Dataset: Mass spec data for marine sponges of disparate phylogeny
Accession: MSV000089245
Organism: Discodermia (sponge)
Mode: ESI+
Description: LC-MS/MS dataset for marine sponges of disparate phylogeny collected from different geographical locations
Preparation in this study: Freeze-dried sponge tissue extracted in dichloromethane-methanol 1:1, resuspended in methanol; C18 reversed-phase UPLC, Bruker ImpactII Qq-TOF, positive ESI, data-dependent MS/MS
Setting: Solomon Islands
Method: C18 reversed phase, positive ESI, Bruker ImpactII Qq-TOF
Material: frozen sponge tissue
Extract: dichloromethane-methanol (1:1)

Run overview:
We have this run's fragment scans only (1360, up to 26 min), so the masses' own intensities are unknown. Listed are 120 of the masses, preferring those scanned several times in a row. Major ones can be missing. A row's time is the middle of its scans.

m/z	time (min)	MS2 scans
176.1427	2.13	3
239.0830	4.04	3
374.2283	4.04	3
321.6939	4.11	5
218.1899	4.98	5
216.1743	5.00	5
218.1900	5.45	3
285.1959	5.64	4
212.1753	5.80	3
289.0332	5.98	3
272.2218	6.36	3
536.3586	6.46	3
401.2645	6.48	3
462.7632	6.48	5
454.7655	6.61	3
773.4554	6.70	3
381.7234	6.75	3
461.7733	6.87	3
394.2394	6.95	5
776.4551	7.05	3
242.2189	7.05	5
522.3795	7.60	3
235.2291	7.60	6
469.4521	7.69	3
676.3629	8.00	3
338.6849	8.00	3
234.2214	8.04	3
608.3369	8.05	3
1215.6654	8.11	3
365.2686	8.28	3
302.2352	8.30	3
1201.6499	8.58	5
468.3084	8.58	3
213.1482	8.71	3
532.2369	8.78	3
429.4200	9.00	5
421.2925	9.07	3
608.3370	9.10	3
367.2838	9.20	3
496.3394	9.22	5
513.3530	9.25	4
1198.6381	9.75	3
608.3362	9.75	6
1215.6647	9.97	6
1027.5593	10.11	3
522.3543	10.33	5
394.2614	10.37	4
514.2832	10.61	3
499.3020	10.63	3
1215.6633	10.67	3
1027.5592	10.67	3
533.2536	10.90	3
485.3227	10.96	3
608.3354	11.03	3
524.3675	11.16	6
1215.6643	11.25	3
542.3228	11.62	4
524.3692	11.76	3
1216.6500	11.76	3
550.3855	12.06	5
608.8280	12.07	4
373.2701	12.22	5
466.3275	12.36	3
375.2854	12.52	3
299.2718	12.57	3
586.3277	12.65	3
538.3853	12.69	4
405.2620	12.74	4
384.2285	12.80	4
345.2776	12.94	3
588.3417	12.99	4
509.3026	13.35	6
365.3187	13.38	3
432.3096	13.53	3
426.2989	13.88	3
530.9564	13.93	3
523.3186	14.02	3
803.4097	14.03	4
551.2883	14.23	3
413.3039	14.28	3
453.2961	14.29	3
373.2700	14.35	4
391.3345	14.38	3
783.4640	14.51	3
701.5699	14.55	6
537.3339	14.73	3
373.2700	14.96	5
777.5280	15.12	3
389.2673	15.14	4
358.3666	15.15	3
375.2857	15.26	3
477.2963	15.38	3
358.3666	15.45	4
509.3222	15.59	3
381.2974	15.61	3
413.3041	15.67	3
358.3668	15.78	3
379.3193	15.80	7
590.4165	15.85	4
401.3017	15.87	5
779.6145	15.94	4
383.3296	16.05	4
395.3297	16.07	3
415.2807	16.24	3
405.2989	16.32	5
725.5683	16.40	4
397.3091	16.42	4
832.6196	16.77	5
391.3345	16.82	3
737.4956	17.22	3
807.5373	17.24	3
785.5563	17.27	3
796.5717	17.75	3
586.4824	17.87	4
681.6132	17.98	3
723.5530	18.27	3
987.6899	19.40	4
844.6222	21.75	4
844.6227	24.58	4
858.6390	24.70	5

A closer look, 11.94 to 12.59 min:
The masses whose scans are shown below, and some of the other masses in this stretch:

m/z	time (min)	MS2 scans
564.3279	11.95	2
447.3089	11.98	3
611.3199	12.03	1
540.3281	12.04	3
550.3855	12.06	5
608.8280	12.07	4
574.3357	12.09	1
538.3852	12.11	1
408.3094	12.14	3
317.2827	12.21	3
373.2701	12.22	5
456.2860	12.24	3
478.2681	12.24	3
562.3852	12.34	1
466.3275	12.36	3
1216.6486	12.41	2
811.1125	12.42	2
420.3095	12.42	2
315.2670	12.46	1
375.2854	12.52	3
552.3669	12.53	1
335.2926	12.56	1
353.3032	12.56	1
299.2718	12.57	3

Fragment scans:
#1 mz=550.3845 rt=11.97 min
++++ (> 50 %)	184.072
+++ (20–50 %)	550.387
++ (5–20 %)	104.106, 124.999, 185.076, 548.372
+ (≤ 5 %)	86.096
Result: [M+H]+ of LPC 20:1, C28H56NO7P (rule-based lipid annotation). The chain is known only by its carbons and double bonds.
Peak assignments: m/z 86.096 C5H12N+ | m/z 104.106 C5H14NO+ | m/z 124.999 C2H6O4P+ | m/z 184.072 C5H15NO4P+ | m/z 550.387 precursor

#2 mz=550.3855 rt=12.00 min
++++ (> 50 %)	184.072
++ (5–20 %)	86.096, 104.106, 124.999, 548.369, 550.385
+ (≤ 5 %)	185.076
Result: Lipid: LPC 20:1 (C28H56NO7P, [M+H]+). The chain is known only by its carbons and double bonds.
Peak assignments: m/z 86.096 C5H12N+ | m/z 104.106 C5H14NO+ | m/z 124.999 C2H6O4P+ | m/z 184.072 C5H15NO4P+ | m/z 550.385 precursor

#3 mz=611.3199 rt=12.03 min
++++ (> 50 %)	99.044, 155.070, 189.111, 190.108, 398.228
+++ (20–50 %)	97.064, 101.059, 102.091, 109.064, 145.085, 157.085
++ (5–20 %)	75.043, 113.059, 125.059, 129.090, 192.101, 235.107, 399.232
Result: Low-mass fragments fit 75.043 C3H7O2+. No confident formula. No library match.

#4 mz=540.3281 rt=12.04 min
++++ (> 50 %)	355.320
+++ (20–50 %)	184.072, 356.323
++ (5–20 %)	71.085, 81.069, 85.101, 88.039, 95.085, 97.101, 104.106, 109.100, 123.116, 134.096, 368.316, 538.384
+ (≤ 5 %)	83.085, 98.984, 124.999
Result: Tentatively the lipid LPS 19:0 (C25H50NO9P, [M+H]+).
Peak assignments: m/z 71.085 C5H11+ | m/z 81.069 C6H9+ | m/z 83.085 C6H11+ | m/z 85.101 C6H13+ | m/z 88.039 C3H6NO2+ | m/z 95.085 C7H11+ | m/z 97.101 C7H13+ | m/z 98.984 H4O4P+ | m/z 104.106 C5H14NO+ | m/z 109.100 C8H13+ | m/z 123.116 C9H15+ | m/z 124.999 C2H6O4P+ | m/z 134.096 C9H12N+ | m/z 184.072 C5H15NO4P+ | m/z 355.320 C22H43O3+ | m/z 368.316 C22H42NO3+

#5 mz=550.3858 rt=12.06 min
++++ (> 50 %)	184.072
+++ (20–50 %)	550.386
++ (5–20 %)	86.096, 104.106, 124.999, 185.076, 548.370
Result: Lipid: LPC 20:1 (C28H56NO7P, [M+H]+).
Peak assignments: m/z 86.096 C5H12N+ | m/z 104.106 C5H14NO+ | m/z 124.999 C2H6O4P+ | m/z 184.072 C5H15NO4P+ | m/z 550.386 precursor

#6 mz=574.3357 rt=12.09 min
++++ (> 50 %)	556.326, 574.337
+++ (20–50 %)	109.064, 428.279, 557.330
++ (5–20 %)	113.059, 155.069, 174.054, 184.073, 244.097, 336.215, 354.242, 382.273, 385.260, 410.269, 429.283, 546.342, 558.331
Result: Formula C32H47NO8 ([M+H]+), rings plus double bonds: 10. No structure assigned.
Peak assignments: m/z 109.064 C7H9O+ | m/z 113.059 C6H9O2+ | m/z 155.069 C8H11O3+ | m/z 174.054 C10H8NO2+ | m/z 244.097 C14H14NO3+ | m/z 336.215 C19H30NO4+ | m/z 354.242 C23H32NO2+ | m/z 382.273 C25H36NO2+ | m/z 385.260 C24H35NO3+• | m/z 410.269 C26H36NO3+ | m/z 428.279 C26H38NO4+ | m/z 546.342 C31H48NO7+ (loss of CO) | m/z 556.326 C32H46NO7+ (loss of H2O) | m/z 574.337 precursor

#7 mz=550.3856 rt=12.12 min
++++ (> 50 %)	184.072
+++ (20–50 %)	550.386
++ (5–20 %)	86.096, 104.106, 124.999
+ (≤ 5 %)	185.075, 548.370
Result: lysophosphatidylcholine; LPC 20:1; C28H56NO7P; [M+H]+.
Peak assignments: m/z 86.096 C5H12N+ | m/z 104.106 C5H14NO+ | m/z 124.999 C2H6O4P+ | m/z 184.072 C5H15NO4P+ | m/z 550.386 precursor

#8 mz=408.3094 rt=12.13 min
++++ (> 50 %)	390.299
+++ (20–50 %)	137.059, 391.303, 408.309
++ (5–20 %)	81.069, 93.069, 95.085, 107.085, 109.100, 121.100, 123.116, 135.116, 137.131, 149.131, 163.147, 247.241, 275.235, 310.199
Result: Likely formula C24H41NO4 ([M+H]+, ion C24H42NO4+).
Peak assignments: m/z 81.069 C6H9+ | m/z 93.069 C7H9+ | m/z 95.085 C7H11+ | m/z 107.085 C8H11+ | m/z 109.100 C8H13+ | m/z 121.100 C9H13+ | m/z 123.116 C9H15+ | m/z 135.116 C10H15+ | m/z 137.059 C8H9O2+ | m/z 137.131 C10H17+ | m/z 163.147 C12H19+ | m/z 247.241 C18H31+ | m/z 275.235 C19H31O+ | m/z 310.199 C17H28NO4+ (loss of C7H14) | m/z 390.299 C24H40NO3+ (loss of H2O) | m/z 408.309 precursor

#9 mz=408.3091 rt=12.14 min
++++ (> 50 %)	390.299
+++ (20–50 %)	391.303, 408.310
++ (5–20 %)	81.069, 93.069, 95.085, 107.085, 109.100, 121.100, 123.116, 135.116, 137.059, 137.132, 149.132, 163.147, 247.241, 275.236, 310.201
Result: Likely formula C24H41NO4 ([M+H]+, ion C24H42NO4+).
Peak assignments: m/z 81.069 C6H9+ | m/z 93.069 C7H9+ | m/z 95.085 C7H11+ | m/z 107.085 C8H11+ | m/z 109.100 C8H13+ | m/z 121.100 C9H13+ | m/z 123.116 C9H15+ | m/z 135.116 C10H15+ | m/z 137.059 C8H9O2+ | m/z 137.132 C10H17+ | m/z 149.132 C11H17+ | m/z 163.147 C12H19+ | m/z 247.241 C18H31+ | m/z 275.236 C19H31O+ | m/z 310.201 C17H28NO4+ (loss of C7H14) | m/z 390.299 C24H40NO3+ (loss of H2O) | m/z 408.310 precursor

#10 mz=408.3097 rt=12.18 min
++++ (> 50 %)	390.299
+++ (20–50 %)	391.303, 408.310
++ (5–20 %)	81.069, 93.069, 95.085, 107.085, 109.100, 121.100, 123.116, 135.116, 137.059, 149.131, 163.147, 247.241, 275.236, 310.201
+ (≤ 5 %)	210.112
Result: Likely formula C24H41NO4 ([M+H]+, ion C24H42NO4+).
Peak assignments: m/z 81.069 C6H9+ | m/z 93.069 C7H9+ | m/z 95.085 C7H11+ | m/z 107.085 C8H11+ | m/z 109.100 C8H13+ | m/z 121.100 C9H13+ | m/z 123.116 C9H15+ | m/z 135.116 C10H15+ | m/z 137.059 C8H9O2+ | m/z 149.131 C11H17+ | m/z 163.147 C12H19+ | m/z 210.112 C11H16NO3+ | m/z 247.241 C18H31+ | m/z 275.236 C19H31O+ | m/z 310.201 C17H28NO4+ (loss of C7H14) | m/z 390.299 C24H40NO3+ (loss of H2O) | m/z 408.310 precursor

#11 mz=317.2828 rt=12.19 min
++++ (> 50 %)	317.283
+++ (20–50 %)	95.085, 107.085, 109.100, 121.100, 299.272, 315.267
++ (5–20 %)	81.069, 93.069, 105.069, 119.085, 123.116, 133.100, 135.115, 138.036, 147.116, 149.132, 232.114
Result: Composition C22H37O+; not identified further.
Chance of each structure for C22H36O [M+H]+: CC(=O)C1(C)CCC2C3CCC4CCCCC4(C)C3CCC21C 10% | CCC1CCC2C3CCC4CC(=O)C(C)CC4(C)C3CCC12C 8% | other 82%
Peak assignments: m/z 81.069 C6H9+ | m/z 93.069 C7H9+ | m/z 95.085 C7H11+ | m/z 105.069 C8H9+ | m/z 107.085 C8H11+ | m/z 109.100 C8H13+ | m/z 119.085 C9H11+ | m/z 121.100 C9H13+ | m/z 123.116 C9H15+ | m/z 133.100 C10H13+ | m/z 135.115 C10H15+ | m/z 147.116 C11H15+ | m/z 149.132 C11H17+ | m/z 299.272 C22H35+ (loss of H2O) | m/z 317.283 precursor

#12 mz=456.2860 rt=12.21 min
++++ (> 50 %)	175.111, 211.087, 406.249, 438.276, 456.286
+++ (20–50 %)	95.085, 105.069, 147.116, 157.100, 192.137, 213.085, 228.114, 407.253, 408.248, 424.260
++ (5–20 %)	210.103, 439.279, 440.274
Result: Losses from the precursor: H2O to 438.276, CH4O to 424.260. Low-mass fragments fit 157.100 C12H13+, 147.116 C11H15+, 105.069 C8H9+, 95.085 C7H11+. No confident formula. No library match.

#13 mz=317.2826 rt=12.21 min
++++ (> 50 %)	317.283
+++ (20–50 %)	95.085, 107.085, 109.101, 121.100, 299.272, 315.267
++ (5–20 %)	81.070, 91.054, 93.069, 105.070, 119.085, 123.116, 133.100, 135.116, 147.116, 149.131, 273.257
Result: Composition C22H37O+; not identified further.
Chance of each structure for C22H36O [M+H]+: CC(=O)C1(C)CCC2C3CCC4CCCCC4(C)C3CCC21C 10% | CCC1CCC2C3CCC4CC(=O)C(C)CC4(C)C3CCC12C 8% | other 82%
Peak assignments: m/z 81.070 C6H9+ | m/z 91.054 C7H7+ | m/z 93.069 C7H9+ | m/z 95.085 C7H11+ | m/z 105.070 C8H9+ | m/z 107.085 C8H11+ | m/z 109.101 C8H13+ | m/z 119.085 C9H11+ | m/z 121.100 C9H13+ | m/z 123.116 C9H15+ | m/z 133.100 C10H13+ | m/z 135.116 C10H15+ | m/z 147.116 C11H15+ | m/z 149.131 C11H17+ | m/z 273.257 C20H33+ (loss of C2H4O) | m/z 299.272 C22H35+ (loss of H2O) | m/z 317.283 precursor

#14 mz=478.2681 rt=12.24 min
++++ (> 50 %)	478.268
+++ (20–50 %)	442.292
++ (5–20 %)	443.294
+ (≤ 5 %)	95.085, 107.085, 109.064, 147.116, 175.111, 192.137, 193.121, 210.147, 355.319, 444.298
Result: Likely formula C25H42ClNO4 ([M+Na]+, ion C25H42ClNNaO4+). This scan alone may not settle the call.
Peak assignments: m/z 109.064 C7H9O+ | m/z 175.111 C12H15O+ | m/z 193.121 C12H17O2+ | m/z 442.292 C25H41NNaO4+ (loss of HCl) | m/z 478.268 precursor

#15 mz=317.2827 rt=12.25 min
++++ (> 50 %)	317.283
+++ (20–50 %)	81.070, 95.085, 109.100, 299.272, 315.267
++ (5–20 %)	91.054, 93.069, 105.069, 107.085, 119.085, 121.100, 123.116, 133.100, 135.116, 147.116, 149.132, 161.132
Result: Composition C22H37O+; not identified further.
Chance of each structure for C22H36O [M+H]+: CC(=O)C1(C)CCC2C3CCC4CCCCC4(C)C3CCC21C 10% | CCC1CCC2C3CCC4CC(=O)C(C)CC4(C)C3CCC12C 8% | other 82%
Peak assignments: m/z 81.070 C6H9+ | m/z 91.054 C7H7+ | m/z 93.069 C7H9+ | m/z 95.085 C7H11+ | m/z 105.069 C8H9+ | m/z 107.085 C8H11+ | m/z 109.100 C8H13+ | m/z 119.085 C9H11+ | m/z 121.100 C9H13+ | m/z 123.116 C9H15+ | m/z 133.100 C10H13+ | m/z 135.116 C10H15+ | m/z 147.116 C11H15+ | m/z 149.132 C11H17+ | m/z 161.132 C12H17+ | m/z 299.272 C22H35+ (loss of H2O) | m/z 317.283 precursor

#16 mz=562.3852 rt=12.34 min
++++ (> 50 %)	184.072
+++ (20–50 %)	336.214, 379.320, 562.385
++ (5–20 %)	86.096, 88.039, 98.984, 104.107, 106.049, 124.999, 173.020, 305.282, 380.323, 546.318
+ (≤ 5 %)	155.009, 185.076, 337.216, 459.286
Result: LPC 21:2, C29H56NO7P, [M+H]+; lysophosphatidylcholine by its class-specific fragments. Double-bond position and branching are not determined.
Peak assignments: m/z 86.096 C5H12N+ | m/z 88.039 C3H6NO2+ | m/z 98.984 H4O4P+ | m/z 104.107 C5H14NO+ | m/z 106.049 C3H8NO3+ | m/z 124.999 C2H6O4P+ | m/z 155.009 C3H8O5P+ | m/z 173.020 C3H10O6P+ | m/z 184.072 C5H15NO4P+ | m/z 305.282 C21H37O+ | m/z 379.320 C24H43O3+ | m/z 459.286 C24H44O6P+ | m/z 562.385 precursor

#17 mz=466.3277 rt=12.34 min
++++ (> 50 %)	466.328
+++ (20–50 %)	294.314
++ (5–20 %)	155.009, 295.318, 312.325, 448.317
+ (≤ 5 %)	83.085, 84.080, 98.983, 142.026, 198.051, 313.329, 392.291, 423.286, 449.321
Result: Composition C23H49NO6P+; not identified further.
Peak assignments: m/z 84.080 C5H10N+ | m/z 98.983 H4O4P+ | m/z 155.009 C3H8O5P+ | m/z 294.314 C20H40N+ | m/z 312.325 C20H42NO+ | m/z 423.286 C21H44O6P+ (loss of C2H5N) | m/z 448.317 C23H47NO5P+ (loss of H2O) | m/z 466.328 precursor

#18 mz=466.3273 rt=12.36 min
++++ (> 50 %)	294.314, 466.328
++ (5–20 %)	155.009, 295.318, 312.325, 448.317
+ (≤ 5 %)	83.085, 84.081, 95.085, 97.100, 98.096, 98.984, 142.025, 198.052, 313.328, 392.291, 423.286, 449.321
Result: Composition C23H49NO6P+; not identified further.
Peak assignments: m/z 84.081 C5H10N+ | m/z 98.984 H4O4P+ | m/z 155.009 C3H8O5P+ | m/z 294.314 C20H40N+ | m/z 312.325 C20H42NO+ | m/z 423.286 C21H44O6P+ (loss of C2H5N) | m/z 448.317 C23H47NO5P+ (loss of H2O) | m/z 466.328 precursor

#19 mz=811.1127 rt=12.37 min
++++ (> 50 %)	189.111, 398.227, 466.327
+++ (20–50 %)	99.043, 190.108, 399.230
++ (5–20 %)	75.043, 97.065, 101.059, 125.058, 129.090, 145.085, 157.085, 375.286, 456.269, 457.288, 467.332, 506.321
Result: Low-mass fragments fit 97.065 C6H9O+, 75.043 C3H7O2+. No confident formula. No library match.

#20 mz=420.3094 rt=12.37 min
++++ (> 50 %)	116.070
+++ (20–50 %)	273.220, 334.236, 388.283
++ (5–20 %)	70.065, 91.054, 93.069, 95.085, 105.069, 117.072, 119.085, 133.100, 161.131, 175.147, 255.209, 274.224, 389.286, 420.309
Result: Likely formula C25H41NO4 ([M+H]+, ion C25H42NO4+).
Peak assignments: m/z 70.065 C4H8N+ | m/z 91.054 C7H7+ | m/z 93.069 C7H9+ | m/z 95.085 C7H11+ | m/z 105.069 C8H9+ | m/z 116.070 C5H10NO2+ | m/z 119.085 C9H11+ | m/z 133.100 C10H13+ | m/z 161.131 C12H17+ | m/z 175.147 C13H19+ | m/z 255.209 C19H27+ | m/z 273.220 C19H29O+ | m/z 334.236 C20H32NO3+ (loss of C5H10O) | m/z 388.283 C24H38NO3+ (loss of CH4O) | m/z 420.309 precursor

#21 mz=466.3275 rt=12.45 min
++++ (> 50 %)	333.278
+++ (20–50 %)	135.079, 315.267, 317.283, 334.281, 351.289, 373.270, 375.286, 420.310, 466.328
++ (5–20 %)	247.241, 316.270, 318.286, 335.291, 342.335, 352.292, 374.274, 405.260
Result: Likely formula C23H48NO6P ([M+H]+, ion C23H49NO6P+). This scan alone may not settle the call.
Peak assignments: m/z 135.079 C9H11O+ | m/z 247.241 C18H31+ | m/z 315.267 C22H35O+ | m/z 317.283 C22H37O+ | m/z 333.278 C22H37O2+ | m/z 335.291 C22H39O2+ | m/z 342.335 C21H44NO2+ | m/z 351.289 C22H39O3+ | m/z 466.328 precursor

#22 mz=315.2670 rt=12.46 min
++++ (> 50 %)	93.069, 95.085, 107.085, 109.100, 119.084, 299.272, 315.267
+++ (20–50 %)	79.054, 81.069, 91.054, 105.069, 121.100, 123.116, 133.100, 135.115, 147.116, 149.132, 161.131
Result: Composition C22H35O+; not identified further.
Peak assignments: m/z 79.054 C6H7+ | m/z 81.069 C6H9+ | m/z 91.054 C7H7+ | m/z 93.069 C7H9+ | m/z 95.085 C7H11+ | m/z 105.069 C8H9+ | m/z 107.085 C8H11+ | m/z 109.100 C8H13+ | m/z 119.084 C9H11+ | m/z 121.100 C9H13+ | m/z 123.116 C9H15+ | m/z 133.100 C10H13+ | m/z 135.115 C10H15+ | m/z 147.116 C11H15+ | m/z 149.132 C11H17+ | m/z 161.131 C12H17+ | m/z 315.267 precursor

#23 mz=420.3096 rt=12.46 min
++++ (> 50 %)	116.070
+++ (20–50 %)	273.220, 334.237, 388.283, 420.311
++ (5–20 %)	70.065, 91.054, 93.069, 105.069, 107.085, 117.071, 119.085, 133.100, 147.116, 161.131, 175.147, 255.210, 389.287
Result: Likely formula C25H41NO4 ([M+H]+, ion C25H42NO4+).
Peak assignments: m/z 70.065 C4H8N+ | m/z 91.054 C7H7+ | m/z 93.069 C7H9+ | m/z 105.069 C8H9+ | m/z 107.085 C8H11+ | m/z 116.070 C5H10NO2+ | m/z 119.085 C9H11+ | m/z 133.100 C10H13+ | m/z 147.116 C11H15+ | m/z 161.131 C12H17+ | m/z 175.147 C13H19+ | m/z 255.210 C19H27+ | m/z 273.220 C19H29O+ | m/z 334.237 C20H32NO3+ (loss of C5H10O) | m/z 388.283 C24H38NO3+ (loss of CH4O) | m/z 420.311 precursor

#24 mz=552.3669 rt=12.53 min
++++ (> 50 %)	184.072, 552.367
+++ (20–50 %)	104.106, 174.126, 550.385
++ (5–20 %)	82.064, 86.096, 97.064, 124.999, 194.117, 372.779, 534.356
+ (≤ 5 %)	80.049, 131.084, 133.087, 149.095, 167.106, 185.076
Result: Low-mass fragments fit 104.106 C5H14NO+, 86.096 C5H12N+, 82.064 C5H8N+. Often a marker: 104.106 (choline); isomers are possible. No confident formula. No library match.

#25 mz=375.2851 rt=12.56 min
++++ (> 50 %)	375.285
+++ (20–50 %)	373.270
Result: Tentative composition C22H40NaO3+.

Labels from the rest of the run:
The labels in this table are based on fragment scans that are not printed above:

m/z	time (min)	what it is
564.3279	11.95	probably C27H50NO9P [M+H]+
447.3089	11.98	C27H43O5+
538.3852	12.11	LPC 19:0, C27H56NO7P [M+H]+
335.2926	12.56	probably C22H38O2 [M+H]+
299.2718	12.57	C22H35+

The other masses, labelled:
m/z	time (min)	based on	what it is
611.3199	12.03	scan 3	unassigned
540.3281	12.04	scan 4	tentatively LPS 19:0, C25H50NO9P [M+H]+
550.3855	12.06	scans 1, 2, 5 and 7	LPC 20:1, C28H56NO7P [M+H]+
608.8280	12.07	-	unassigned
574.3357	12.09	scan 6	probably C32H47NO8 [M+H]+
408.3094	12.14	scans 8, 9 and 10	probably C24H41NO4 [M+H]+
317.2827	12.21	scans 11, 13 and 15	C22H37O+
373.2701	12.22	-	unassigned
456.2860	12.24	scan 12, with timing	probably [M+H]+ of the molecule that gives 478.2681 (C25H42ClNO4)
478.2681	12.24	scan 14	probably C25H42ClNO4 [M+Na]+
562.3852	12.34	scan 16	LPC 21:2, C29H56NO7P [M+H]+
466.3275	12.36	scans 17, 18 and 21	probably C23H48NO6P [M+H]+
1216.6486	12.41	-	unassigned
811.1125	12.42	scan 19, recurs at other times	unassigned (perhaps background, or a peak's tail)
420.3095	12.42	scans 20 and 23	probably C25H41NO4 [M+H]+
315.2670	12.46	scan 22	C22H35O+
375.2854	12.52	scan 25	tentatively C22H40NaO3+
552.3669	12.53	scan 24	unassigned
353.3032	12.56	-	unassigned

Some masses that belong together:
- At 12.24 min, 2 masses probably come from one molecule, C25H42ClNO4: 478.2681 [M+Na]+ and 456.2860 [M+H]+.